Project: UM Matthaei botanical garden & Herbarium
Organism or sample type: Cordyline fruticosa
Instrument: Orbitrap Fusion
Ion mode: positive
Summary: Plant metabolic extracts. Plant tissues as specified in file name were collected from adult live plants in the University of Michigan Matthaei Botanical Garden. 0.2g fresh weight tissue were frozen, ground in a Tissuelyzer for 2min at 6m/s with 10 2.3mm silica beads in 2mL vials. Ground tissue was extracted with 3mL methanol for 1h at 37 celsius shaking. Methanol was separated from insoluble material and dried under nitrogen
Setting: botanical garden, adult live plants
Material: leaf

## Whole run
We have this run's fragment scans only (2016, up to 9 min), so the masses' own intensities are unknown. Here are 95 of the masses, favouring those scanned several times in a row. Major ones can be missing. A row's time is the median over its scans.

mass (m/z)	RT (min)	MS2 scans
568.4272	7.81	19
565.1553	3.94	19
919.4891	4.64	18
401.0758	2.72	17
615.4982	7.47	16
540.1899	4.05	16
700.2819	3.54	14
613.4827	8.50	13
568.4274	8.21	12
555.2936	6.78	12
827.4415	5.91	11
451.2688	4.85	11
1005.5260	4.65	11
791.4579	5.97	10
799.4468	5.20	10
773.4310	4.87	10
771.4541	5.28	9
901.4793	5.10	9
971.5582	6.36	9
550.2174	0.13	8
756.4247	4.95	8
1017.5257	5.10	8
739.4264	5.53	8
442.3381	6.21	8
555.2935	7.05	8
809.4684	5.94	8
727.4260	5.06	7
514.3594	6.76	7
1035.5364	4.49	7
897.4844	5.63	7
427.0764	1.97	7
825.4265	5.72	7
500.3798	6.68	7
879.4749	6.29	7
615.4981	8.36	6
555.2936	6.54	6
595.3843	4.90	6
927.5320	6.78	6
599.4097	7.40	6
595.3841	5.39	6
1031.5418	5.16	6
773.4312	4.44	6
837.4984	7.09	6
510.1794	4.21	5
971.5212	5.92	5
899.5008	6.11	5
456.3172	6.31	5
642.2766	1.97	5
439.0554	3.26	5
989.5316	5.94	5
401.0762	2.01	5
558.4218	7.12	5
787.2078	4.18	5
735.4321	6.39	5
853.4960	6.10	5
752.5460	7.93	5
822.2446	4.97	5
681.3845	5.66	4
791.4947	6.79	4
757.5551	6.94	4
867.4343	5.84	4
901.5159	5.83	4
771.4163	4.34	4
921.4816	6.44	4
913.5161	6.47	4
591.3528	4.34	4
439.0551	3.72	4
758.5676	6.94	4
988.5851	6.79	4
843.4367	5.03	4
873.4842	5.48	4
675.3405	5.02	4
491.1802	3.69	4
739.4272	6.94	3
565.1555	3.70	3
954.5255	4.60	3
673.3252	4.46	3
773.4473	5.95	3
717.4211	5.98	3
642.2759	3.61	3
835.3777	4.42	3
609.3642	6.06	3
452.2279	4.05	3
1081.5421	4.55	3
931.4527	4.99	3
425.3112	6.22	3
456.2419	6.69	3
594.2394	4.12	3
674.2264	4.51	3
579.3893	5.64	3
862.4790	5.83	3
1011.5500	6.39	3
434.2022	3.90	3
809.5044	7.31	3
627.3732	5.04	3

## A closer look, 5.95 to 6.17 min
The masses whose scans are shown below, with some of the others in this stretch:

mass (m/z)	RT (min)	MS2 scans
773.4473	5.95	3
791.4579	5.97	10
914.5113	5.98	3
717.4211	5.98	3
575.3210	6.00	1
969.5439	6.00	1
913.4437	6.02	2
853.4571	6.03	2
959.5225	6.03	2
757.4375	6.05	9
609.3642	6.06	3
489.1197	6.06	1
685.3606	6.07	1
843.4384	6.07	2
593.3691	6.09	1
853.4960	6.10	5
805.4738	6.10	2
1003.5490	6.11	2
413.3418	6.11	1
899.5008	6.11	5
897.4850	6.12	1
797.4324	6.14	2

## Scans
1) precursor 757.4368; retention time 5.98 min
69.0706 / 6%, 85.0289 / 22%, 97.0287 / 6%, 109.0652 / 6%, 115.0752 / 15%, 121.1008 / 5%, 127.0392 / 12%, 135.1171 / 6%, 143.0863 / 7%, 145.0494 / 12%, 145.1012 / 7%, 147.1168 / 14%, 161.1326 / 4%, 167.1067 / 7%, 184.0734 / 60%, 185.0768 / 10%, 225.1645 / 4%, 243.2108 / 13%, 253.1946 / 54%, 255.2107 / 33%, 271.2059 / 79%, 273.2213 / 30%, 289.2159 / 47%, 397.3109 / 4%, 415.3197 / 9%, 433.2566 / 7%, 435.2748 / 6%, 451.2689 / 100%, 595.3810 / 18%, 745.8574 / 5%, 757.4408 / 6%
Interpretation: Low-mass fragments fit 147.1168 C11H15+, 145.1012 C11H13+, 143.0863 C11H11+, 135.1171 C10H15+, 109.0652 C7H9O+, 97.0287 C5H5O2+, 85.0289 C4H5O2+, 69.0706 C5H9+. Formula: undetermined. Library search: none. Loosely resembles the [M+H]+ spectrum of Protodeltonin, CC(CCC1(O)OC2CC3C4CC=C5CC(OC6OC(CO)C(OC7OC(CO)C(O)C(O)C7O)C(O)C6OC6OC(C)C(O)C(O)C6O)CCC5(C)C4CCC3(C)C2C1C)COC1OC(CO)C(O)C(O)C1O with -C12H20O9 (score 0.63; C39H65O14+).

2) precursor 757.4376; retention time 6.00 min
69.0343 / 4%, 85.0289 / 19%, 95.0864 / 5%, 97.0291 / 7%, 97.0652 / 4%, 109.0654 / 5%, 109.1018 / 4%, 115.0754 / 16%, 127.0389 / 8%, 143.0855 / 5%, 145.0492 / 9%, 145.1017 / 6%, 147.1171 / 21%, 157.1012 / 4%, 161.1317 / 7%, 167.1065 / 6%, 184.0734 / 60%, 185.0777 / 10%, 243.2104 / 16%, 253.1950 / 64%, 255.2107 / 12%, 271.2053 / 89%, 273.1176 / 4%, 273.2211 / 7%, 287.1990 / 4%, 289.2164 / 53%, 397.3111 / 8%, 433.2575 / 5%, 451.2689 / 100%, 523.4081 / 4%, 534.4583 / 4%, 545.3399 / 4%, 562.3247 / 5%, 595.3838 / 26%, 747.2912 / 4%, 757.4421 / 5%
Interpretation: Losses from the precursor: C6H10O5 to 595.3838. Tentative formulas, best first: C39H65O14+, score 0.71. The first would be C39H64O14 as [M+H]+. If C39H65O14+: assigned product ions: 595.3838 C33H55O9+, 451.2689 C25H39O7+, 433.2575 C25H37O6+, 397.3111 C27H41O2+, 289.2164 C19H29O2+, 273.2211 C19H29O+, 273.1176 C9H21O9+, 271.2053 C19H27O+, 255.2107 C19H27+, 253.1950 C19H25+, 243.2104 C18H27+, 167.1065 C10H15O2+, 161.1317 C12H17+, 157.1012 C12H13+, 147.1171 C11H15+, 145.1017 C11H13+, 145.0492 C6H9O4+, 143.0855 C11H11+, 115.0754 C6H11O2+, 109.1018 C8H13+, 109.0654 C7H9O+, 97.0652 C6H9O+, 97.0291 C5H5O2+, 95.0864 C7H11+, 85.0289 C4H5O2+, 69.0343 C4H5O+. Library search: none. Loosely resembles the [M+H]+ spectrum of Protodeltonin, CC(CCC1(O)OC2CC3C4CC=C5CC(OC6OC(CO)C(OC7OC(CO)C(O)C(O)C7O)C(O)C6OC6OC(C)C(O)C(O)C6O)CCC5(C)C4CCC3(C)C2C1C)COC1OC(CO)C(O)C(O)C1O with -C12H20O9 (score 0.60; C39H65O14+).

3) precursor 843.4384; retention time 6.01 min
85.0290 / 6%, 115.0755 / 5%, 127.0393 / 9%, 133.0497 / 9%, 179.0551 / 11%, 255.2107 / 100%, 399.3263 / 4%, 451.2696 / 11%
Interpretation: Tentative composition C42H67O17+.
Peaks:
  m/z 85.0290 C4H5O2+
  m/z 115.0755 C6H11O2+
  m/z 133.0497 C5H9O4+
  m/z 179.0551 C6H11O6+
  m/z 255.2107 C19H27+
  m/z 399.3263 C27H43O2+
  m/z 451.2696 C25H39O7+

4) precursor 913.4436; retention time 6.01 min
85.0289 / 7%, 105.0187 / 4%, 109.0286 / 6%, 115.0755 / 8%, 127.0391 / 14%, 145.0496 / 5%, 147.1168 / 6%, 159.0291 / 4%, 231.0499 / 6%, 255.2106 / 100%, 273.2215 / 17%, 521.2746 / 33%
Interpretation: Low-mass fragments fit 147.1168 C11H15+, 115.0755 C6H11O2+, 109.0286 C6H5O2+, 85.0289 C4H5O2+. Formula: undetermined. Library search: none.

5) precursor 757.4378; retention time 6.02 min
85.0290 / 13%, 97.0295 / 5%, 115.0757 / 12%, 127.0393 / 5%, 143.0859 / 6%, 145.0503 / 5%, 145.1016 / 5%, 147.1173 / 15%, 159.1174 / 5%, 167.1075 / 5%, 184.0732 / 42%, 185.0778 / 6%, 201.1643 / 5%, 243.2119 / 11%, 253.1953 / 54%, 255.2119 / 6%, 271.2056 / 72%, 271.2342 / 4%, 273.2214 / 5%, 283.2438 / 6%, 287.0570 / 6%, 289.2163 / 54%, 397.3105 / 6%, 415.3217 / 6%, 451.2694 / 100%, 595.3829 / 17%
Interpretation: Losses from the precursor: C6H10O5 to 595.3829. Tentative formulas, best first: C39H65O14+, score 0.71. The first would be C39H64O14 as [M+H]+. If C39H65O14+: fragments: 595.3829 C33H55O9+, 451.2694 C25H39O7+, 415.3217 C27H43O3+, 397.3105 C27H41O2+, 289.2163 C19H29O2+, 283.2438 C21H31+, 273.2214 C19H29O+, 271.2056 C19H27O+, 255.2119 C19H27+, 253.1953 C19H25+, 243.2119 C18H27+, 201.1643 C15H21+, 167.1075 C10H15O2+, 159.1174 C12H15+, 147.1173 C11H15+, 145.1016 C11H13+, 145.0503 C6H9O4+, 143.0859 C11H11+, 115.0757 C6H11O2+, 85.0290 C4H5O2+. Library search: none. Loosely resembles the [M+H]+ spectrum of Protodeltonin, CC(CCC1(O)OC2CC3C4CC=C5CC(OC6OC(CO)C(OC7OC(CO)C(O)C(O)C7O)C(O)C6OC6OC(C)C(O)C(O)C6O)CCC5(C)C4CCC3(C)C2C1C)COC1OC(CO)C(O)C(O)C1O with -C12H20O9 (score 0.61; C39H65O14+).

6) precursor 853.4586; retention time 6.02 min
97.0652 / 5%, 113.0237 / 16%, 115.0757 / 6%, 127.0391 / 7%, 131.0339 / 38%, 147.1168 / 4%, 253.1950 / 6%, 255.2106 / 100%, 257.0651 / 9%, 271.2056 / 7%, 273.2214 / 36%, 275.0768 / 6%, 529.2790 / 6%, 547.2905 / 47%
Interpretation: Tentative composition C44H69O16+.
Peaks:
  m/z 97.0652 C6H9O+
  m/z 113.0237 C5H5O3+
  m/z 115.0757 C6H11O2+
  m/z 131.0339 C5H7O4+
  m/z 147.1168 C11H15+
  m/z 253.1950 C19H25+
  m/z 255.2106 C19H27+
  m/z 257.0651 C11H13O7+
  m/z 271.2056 C19H27O+
  m/z 273.2214 C19H29O+
  m/z 275.0768 C11H15O8+
  m/z 529.2790 C30H41O8+
  m/z 547.2905 C30H43O9+

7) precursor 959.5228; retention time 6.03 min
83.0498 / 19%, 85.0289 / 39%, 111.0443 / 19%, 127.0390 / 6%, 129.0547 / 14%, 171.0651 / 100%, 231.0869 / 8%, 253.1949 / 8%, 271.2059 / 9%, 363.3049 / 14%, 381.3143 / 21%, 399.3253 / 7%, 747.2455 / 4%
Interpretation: Tentative composition C48H79O19+.
Peaks:
  m/z 83.0498 C5H7O+
  m/z 85.0289 C4H5O2+
  m/z 111.0443 C6H7O2+
  m/z 129.0547 C6H9O3+
  m/z 171.0651 C8H11O4+
  m/z 231.0869 C10H15O6+
  m/z 253.1949 C19H25+
  m/z 271.2059 C19H27O+
  m/z 363.3049 C27H39+
  m/z 381.3143 C27H41O+
  m/z 399.3253 C27H43O2+

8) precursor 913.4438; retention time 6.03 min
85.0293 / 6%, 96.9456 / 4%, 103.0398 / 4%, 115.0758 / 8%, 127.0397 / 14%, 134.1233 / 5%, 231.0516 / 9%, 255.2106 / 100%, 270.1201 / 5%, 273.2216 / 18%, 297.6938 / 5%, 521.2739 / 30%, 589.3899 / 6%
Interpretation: Tentative composition C45H69O19+. Another ion of the same compound would help confirm this.
Peaks:
  m/z 85.0293 C4H5O2+
  m/z 103.0398 C4H7O3+
  m/z 115.0758 C6H11O2+
  m/z 255.2106 C19H27+
  m/z 273.2216 C19H29O+
  m/z 521.2739 C28H41O9+
  m/z 589.3899 C38H53O5+

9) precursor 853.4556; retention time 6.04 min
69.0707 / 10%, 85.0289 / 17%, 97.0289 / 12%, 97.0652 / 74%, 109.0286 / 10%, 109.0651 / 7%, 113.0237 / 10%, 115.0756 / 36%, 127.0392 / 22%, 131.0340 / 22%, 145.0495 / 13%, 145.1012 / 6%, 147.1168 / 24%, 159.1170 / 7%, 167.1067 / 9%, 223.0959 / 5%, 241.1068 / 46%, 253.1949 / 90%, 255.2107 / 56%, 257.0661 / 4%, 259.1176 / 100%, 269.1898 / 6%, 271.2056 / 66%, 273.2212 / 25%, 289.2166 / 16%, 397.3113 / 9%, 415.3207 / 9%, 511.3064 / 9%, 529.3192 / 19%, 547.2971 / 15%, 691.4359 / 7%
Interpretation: Tentative composition C44H69O16+.
Peaks:
  m/z 69.0707 C5H9+
  m/z 85.0289 C4H5O2+
  m/z 97.0289 C5H5O2+
  m/z 97.0652 C6H9O+
  m/z 109.0286 C6H5O2+
  m/z 109.0651 C7H9O+
  m/z 113.0237 C5H5O3+
  m/z 115.0756 C6H11O2+
  m/z 131.0340 C5H7O4+
  m/z 145.0495 C6H9O4+
  m/z 145.1012 C11H13+
  m/z 147.1168 C11H15+
  m/z 159.1170 C12H15+
  m/z 167.1067 C10H15O2+
  m/z 223.0959 C12H15O4+
  m/z 241.1068 C12H17O5+
  m/z 253.1949 C19H25+
  m/z 255.2107 C19H27+
  m/z 257.0661 C11H13O7+
  m/z 259.1176 C12H19O6+
  m/z 269.1898 C19H25O+
  m/z 271.2056 C19H27O+
  m/z 273.2212 C19H29O+
  m/z 289.2166 C19H29O2+
  m/z 397.3113 C27H41O2+
  m/z 415.3207 C27H43O3+
  m/z 511.3064 C31H43O6+
  m/z 529.3192 C31H45O7+
  m/z 547.2971 C23H47O14+

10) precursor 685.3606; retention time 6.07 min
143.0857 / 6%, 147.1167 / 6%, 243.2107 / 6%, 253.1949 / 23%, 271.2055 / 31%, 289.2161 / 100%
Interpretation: Tentative formulas, best first: C35H57O11S+, score 0.55. The first would be C35H56O11S as [M+H]+. If C35H57O11S+: fragments: 289.2161 C19H29O2+, 271.2055 C19H27O+, 253.1949 C19H25+, 243.2107 C18H27+, 147.1167 C11H15+, 143.0857 C11H11+. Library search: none.

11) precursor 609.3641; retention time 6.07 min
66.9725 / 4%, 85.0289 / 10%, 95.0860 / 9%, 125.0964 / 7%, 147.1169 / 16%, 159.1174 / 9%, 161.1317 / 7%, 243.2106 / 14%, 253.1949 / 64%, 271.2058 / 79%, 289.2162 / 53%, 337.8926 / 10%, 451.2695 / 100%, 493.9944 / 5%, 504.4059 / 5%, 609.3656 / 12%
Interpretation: Ion C33H53O10+, likely [M+H]+ of C33H52O10; structure open.
Peaks:
  m/z 85.0289 C4H5O2+
  m/z 95.0860 C7H11+
  m/z 125.0964 C8H13O+
  m/z 147.1169 C11H15+
  m/z 159.1174 C12H15+
  m/z 161.1317 C12H17+
  m/z 243.2106 C18H27+
  m/z 253.1949 C19H25+
  m/z 271.2058 C19H27O+
  m/z 289.2162 C19H29O2+
  m/z 451.2695 C25H39O7+
  m/z 609.3656 C33H53O10+ (precursor)

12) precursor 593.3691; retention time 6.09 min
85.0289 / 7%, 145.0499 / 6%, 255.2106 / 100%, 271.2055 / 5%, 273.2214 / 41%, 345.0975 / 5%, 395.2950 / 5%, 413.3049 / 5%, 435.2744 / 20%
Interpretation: Ion C33H53O9+, likely [M+H]+ of C33H52O9; structure open.
Structure candidates for C33H52O9 [M+H]+, most likely first:
  CC1CCC2(OC1)OC1CC3C4CCC5CC(OC(=O)C(O)C(O)C(O)C(O)C=O)CCC5(C)C4CCC3(C)C1C2C 0.20
  CC1CCC2(OC1)OC1CC3C4CCC5CC(OC6OC(C(=O)O)C(O)C(O)C6O)CCC5(C)C4CCC3(C)C1C2C (in silico) 0.09
  none of these 0.71
Peaks:
  m/z 85.0289 C4H5O2+
  m/z 145.0499 C6H9O4+
  m/z 255.2106 C19H27+
  m/z 271.2055 C19H27O+
  m/z 273.2214 C19H29O+
  m/z 395.2950 C27H39O2+
  m/z 413.3049 C27H41O3+
  m/z 435.2744 C25H39O6+

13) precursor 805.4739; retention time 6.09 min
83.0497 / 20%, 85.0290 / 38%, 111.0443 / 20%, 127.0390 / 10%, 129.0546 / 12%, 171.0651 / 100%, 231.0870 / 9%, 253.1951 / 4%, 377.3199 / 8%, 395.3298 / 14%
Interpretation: Tentative composition C44H69O13+.
Peaks:
  m/z 83.0497 C5H7O+
  m/z 85.0290 C4H5O2+
  m/z 111.0443 C6H7O2+
  m/z 129.0546 C6H9O3+
  m/z 171.0651 C8H11O4+
  m/z 231.0870 C10H15O6+
  m/z 253.1951 C19H25+
  m/z 377.3199 C28H41+
  m/z 395.3298 C28H43O+

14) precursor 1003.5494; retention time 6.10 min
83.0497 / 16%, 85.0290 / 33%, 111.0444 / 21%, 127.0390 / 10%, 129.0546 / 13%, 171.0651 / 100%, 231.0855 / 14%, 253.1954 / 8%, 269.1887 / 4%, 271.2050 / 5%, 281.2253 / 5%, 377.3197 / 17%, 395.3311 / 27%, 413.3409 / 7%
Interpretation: Tentative composition C50H83O20+.
Peaks:
  m/z 83.0497 C5H7O+
  m/z 85.0290 C4H5O2+
  m/z 111.0444 C6H7O2+
  m/z 129.0546 C6H9O3+
  m/z 171.0651 C8H11O4+
  m/z 231.0855 C10H15O6+
  m/z 253.1954 C19H25+
  m/z 271.2050 C19H27O+
  m/z 281.2253 C21H29+
  m/z 377.3197 C28H41+
  m/z 395.3311 C28H43O+
  m/z 413.3409 C28H45O2+

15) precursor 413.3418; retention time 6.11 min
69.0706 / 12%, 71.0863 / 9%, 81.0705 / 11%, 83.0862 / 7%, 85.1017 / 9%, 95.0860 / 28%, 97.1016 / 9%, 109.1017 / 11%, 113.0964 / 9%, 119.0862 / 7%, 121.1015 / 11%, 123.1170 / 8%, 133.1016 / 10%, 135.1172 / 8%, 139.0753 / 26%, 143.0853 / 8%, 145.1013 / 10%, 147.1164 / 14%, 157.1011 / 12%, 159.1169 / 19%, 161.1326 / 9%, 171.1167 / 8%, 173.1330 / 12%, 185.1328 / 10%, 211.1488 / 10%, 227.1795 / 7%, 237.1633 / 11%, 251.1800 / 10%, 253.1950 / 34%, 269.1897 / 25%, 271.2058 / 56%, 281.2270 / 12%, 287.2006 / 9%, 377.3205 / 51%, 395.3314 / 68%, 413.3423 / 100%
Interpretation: The ion is C28H45O2+.
Structure candidates for C28H44O2 [M+H]+, most likely first:
  1alpha-hydroxyvitamin D2, C=C1C(=CC=C2CCCC3(C)C2CCC3C(C)C=CC(C)C(C)C)CC(O)CC1O 0.39
  none of these 0.61
Peaks:
  m/z 69.0706 C5H9+
  m/z 71.0863 C5H11+
  m/z 81.0705 C6H9+
  m/z 83.0862 C6H11+
  m/z 85.1017 C6H13+
  m/z 95.0860 C7H11+
  m/z 97.1016 C7H13+
  m/z 109.1017 C8H13+
  m/z 113.0964 C7H13O+
  m/z 119.0862 C9H11+
  m/z 121.1015 C9H13+
  m/z 123.1170 C9H15+
  m/z 133.1016 C10H13+
  m/z 135.1172 C10H15+
  m/z 139.0753 C8H11O2+
  m/z 143.0853 C11H11+
  m/z 145.1013 C11H13+
  m/z 147.1164 C11H15+
  m/z 157.1011 C12H13+
  m/z 159.1169 C12H15+
  m/z 161.1326 C12H17+
  m/z 171.1167 C13H15+
  m/z 173.1330 C13H17+
  m/z 185.1328 C14H17+
  m/z 211.1488 C16H19+
  m/z 227.1795 C17H23+
  m/z 253.1950 C19H25+
  m/z 269.1897 C19H25O+
  m/z 271.2058 C19H27O+
  m/z 281.2270 C21H29+
  m/z 287.2006 C19H27O2+
  m/z 377.3205 C28H41+ loss of 2 H2O
  m/z 395.3314 C28H43O+ loss of H2O
  m/z 413.3423 C28H45O2+ (precursor)

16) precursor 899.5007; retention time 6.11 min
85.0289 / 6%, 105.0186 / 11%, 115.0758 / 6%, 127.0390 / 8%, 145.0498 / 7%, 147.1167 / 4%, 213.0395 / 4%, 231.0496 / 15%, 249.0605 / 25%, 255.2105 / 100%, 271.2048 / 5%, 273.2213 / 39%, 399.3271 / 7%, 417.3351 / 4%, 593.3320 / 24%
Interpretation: Ion C46H75O17+, likely [M+H]+ of C46H74O17; structure open.
Peaks:
  m/z 85.0289 C4H5O2+
  m/z 105.0186 C3H5O4+
  m/z 115.0758 C6H11O2+
  m/z 145.0498 C6H9O4+
  m/z 147.1167 C11H15+
  m/z 213.0395 C9H9O6+
  m/z 231.0496 C9H11O7+
  m/z 249.0605 C9H13O8+
  m/z 255.2105 C19H27+
  m/z 271.2048 C19H27O+
  m/z 273.2213 C19H29O+
  m/z 399.3271 C27H43O2+
  m/z 417.3351 C27H45O3+
  m/z 593.3320 C32H49O10+

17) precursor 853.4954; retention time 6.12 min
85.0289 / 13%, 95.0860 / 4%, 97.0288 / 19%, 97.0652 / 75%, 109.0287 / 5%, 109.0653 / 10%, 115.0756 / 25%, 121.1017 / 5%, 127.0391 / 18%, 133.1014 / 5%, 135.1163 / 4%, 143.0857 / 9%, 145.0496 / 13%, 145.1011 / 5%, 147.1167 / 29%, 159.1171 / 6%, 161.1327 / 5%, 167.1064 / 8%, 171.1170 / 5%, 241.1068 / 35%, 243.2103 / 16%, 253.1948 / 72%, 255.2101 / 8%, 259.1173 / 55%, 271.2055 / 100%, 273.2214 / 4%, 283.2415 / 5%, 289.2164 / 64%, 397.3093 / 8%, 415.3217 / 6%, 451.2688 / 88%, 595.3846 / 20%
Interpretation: Tentative composition C45H73O15+.
Peaks:
  m/z 85.0289 C4H5O2+
  m/z 95.0860 C7H11+
  m/z 97.0288 C5H5O2+
  m/z 97.0652 C6H9O+
  m/z 109.0287 C6H5O2+
  m/z 109.0653 C7H9O+
  m/z 115.0756 C6H11O2+
  m/z 121.1017 C9H13+
  m/z 133.1014 C10H13+
  m/z 135.1163 C10H15+
  m/z 143.0857 C11H11+
  m/z 145.0496 C6H9O4+
  m/z 145.1011 C11H13+
  m/z 147.1167 C11H15+
  m/z 159.1171 C12H15+
  m/z 161.1327 C12H17+
  m/z 167.1064 C10H15O2+
  m/z 171.1170 C13H15+
  m/z 241.1068 C12H17O5+
  m/z 243.2103 C18H27+
  m/z 253.1948 C19H25+
  m/z 255.2101 C19H27+
  m/z 259.1173 C12H19O6+
  m/z 271.2055 C19H27O+
  m/z 273.2214 C19H29O+
  m/z 283.2415 C21H31+
  m/z 289.2164 C19H29O2+
  m/z 397.3093 C27H41O2+
  m/z 415.3217 C27H43O3+
  m/z 451.2688 C25H39O7+
  m/z 595.3846 C33H55O9+

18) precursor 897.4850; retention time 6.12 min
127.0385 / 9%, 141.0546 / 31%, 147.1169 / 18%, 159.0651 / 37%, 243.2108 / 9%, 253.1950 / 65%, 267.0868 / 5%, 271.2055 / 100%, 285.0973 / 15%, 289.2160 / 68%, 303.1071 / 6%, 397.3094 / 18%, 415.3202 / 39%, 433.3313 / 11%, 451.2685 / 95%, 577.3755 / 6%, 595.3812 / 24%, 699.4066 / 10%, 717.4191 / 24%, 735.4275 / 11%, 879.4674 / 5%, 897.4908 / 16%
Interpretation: Tentative composition C46H73O17+.
Peaks:
  m/z 141.0546 C7H9O3+
  m/z 147.1169 C11H15+
  m/z 159.0651 C7H11O4+
  m/z 243.2108 C18H27+
  m/z 253.1950 C19H25+
  m/z 267.0868 C13H15O6+
  m/z 271.2055 C19H27O+
  m/z 285.0973 C13H17O7+
  m/z 289.2160 C19H29O2+
  m/z 303.1071 C13H19O8+
  m/z 397.3094 C27H41O2+
  m/z 415.3202 C27H43O3+
  m/z 433.3313 C27H45O4+
  m/z 451.2685 C25H39O7+
  m/z 577.3755 C33H53O8+
  m/z 717.4191 C40H61O11+
  m/z 897.4908 C46H73O17+ (precursor)

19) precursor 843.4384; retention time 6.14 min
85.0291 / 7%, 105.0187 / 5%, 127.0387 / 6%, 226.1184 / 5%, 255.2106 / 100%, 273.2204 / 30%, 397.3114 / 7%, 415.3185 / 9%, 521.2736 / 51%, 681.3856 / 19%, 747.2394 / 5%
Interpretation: Tentative composition C42H67O17+.
Peaks:
  m/z 85.0291 C4H5O2+
  m/z 105.0187 C3H5O4+
  m/z 255.2106 C19H27+
  m/z 273.2204 C19H29O+
  m/z 397.3114 C27H41O2+
  m/z 521.2736 C28H41O9+
  m/z 681.3856 C36H57O12+

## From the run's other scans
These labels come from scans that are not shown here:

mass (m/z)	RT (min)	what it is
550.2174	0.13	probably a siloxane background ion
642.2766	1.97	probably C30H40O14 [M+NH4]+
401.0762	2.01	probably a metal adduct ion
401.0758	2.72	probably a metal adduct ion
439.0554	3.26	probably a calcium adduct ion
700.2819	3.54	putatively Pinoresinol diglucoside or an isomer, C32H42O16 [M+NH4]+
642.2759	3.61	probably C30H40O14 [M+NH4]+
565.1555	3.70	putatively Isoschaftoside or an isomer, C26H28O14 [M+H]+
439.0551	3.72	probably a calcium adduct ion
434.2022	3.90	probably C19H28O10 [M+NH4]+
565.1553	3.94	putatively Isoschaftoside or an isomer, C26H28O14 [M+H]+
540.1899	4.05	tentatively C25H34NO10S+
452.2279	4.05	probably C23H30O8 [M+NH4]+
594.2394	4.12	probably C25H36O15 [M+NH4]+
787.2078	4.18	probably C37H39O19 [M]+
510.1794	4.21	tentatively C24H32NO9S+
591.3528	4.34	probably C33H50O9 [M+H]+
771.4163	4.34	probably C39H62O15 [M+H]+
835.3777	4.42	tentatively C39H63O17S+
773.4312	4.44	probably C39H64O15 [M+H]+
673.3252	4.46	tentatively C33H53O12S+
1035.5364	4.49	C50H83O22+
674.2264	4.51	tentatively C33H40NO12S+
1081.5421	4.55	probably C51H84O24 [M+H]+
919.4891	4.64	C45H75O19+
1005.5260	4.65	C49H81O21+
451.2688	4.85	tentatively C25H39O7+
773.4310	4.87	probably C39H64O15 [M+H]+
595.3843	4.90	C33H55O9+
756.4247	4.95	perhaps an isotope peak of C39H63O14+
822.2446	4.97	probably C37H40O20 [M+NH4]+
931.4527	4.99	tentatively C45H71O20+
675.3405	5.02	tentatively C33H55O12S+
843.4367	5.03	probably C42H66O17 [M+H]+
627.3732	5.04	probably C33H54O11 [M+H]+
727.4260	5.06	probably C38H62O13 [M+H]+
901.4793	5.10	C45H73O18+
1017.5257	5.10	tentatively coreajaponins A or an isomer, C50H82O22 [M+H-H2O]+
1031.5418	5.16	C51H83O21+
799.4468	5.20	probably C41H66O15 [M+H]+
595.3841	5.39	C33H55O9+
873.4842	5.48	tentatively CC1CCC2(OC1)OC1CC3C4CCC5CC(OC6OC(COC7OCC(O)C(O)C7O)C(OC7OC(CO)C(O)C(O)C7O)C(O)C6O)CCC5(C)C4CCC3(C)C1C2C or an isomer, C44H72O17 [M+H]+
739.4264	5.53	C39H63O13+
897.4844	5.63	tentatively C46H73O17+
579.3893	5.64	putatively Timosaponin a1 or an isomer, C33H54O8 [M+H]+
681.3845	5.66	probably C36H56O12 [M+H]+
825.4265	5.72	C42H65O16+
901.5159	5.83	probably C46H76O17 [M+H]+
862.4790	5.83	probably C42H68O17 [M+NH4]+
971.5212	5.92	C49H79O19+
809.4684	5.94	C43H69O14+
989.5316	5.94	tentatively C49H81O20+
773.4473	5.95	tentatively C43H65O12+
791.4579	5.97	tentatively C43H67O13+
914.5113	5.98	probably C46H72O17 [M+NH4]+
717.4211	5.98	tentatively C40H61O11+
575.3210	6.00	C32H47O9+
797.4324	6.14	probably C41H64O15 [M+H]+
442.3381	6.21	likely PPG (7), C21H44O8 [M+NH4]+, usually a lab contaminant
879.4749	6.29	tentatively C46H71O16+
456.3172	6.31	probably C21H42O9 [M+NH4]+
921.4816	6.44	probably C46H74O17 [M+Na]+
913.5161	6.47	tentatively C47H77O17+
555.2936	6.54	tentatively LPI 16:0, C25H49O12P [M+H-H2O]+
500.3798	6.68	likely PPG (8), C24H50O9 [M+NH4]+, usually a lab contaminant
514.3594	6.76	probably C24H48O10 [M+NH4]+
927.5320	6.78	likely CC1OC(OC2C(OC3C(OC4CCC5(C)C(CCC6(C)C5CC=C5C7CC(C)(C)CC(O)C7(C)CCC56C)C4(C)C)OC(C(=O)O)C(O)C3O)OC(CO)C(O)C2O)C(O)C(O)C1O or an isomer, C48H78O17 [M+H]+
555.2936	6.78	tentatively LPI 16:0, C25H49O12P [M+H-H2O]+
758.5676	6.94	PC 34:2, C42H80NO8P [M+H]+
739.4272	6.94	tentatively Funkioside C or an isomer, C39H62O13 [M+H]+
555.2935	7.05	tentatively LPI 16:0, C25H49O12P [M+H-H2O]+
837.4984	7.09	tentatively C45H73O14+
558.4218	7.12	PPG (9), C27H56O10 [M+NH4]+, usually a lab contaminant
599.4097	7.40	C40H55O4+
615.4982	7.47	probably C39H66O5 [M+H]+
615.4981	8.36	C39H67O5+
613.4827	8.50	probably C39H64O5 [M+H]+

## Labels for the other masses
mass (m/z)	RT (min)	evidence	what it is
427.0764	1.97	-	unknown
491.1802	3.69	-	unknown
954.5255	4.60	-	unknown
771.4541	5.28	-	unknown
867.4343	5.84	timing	probably [M+Na]+ of the molecule that gives 862.4790 (C42H68O17)
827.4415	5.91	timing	probably [M+H-H2O]+ of the molecule that gives 862.4790 (C42H68O17)
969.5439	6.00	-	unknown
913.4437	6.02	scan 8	tentatively C45H69O19+
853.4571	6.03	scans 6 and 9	tentatively C44H69O16+
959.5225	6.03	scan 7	tentatively C48H79O19+
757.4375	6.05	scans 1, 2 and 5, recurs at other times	unknown (perhaps background, or a peak's tail)
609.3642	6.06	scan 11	probably C33H52O10 [M+H]+
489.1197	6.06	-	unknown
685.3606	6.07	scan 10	unknown
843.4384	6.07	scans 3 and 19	tentatively C42H67O17+
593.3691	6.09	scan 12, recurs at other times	probably C33H52O9 [M+H]+ (perhaps background, or a peak's tail)
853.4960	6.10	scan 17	tentatively C45H73O15+
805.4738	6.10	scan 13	tentatively C44H69O13+
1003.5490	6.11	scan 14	tentatively C50H83O20+
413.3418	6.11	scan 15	C28H45O2+
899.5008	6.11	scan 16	probably C46H74O17 [M+H]+
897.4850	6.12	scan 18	tentatively C46H73O17+
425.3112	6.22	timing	probably [M+H]+ of the molecule that gives 442.3381 (likely PPG (7)), usually a lab contaminant
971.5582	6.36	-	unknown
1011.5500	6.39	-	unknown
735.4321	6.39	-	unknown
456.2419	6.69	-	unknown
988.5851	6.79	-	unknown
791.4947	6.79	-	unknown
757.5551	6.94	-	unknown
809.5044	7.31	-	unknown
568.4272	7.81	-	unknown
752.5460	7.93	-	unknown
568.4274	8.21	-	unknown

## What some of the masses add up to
- At 5.83 min, 3 masses probably come from one molecule, C42H68O17: 862.4790 [M+NH4]+, 867.4343 [M+Na]+ and 827.4415 [M+H-H2O]+.
- At 6.21 min, 2 masses probably come from one molecule, likely PPG (7) (C21H44O8), usually a lab contaminant: 442.3381 [M+NH4]+ and 425.3112 [M+H]+.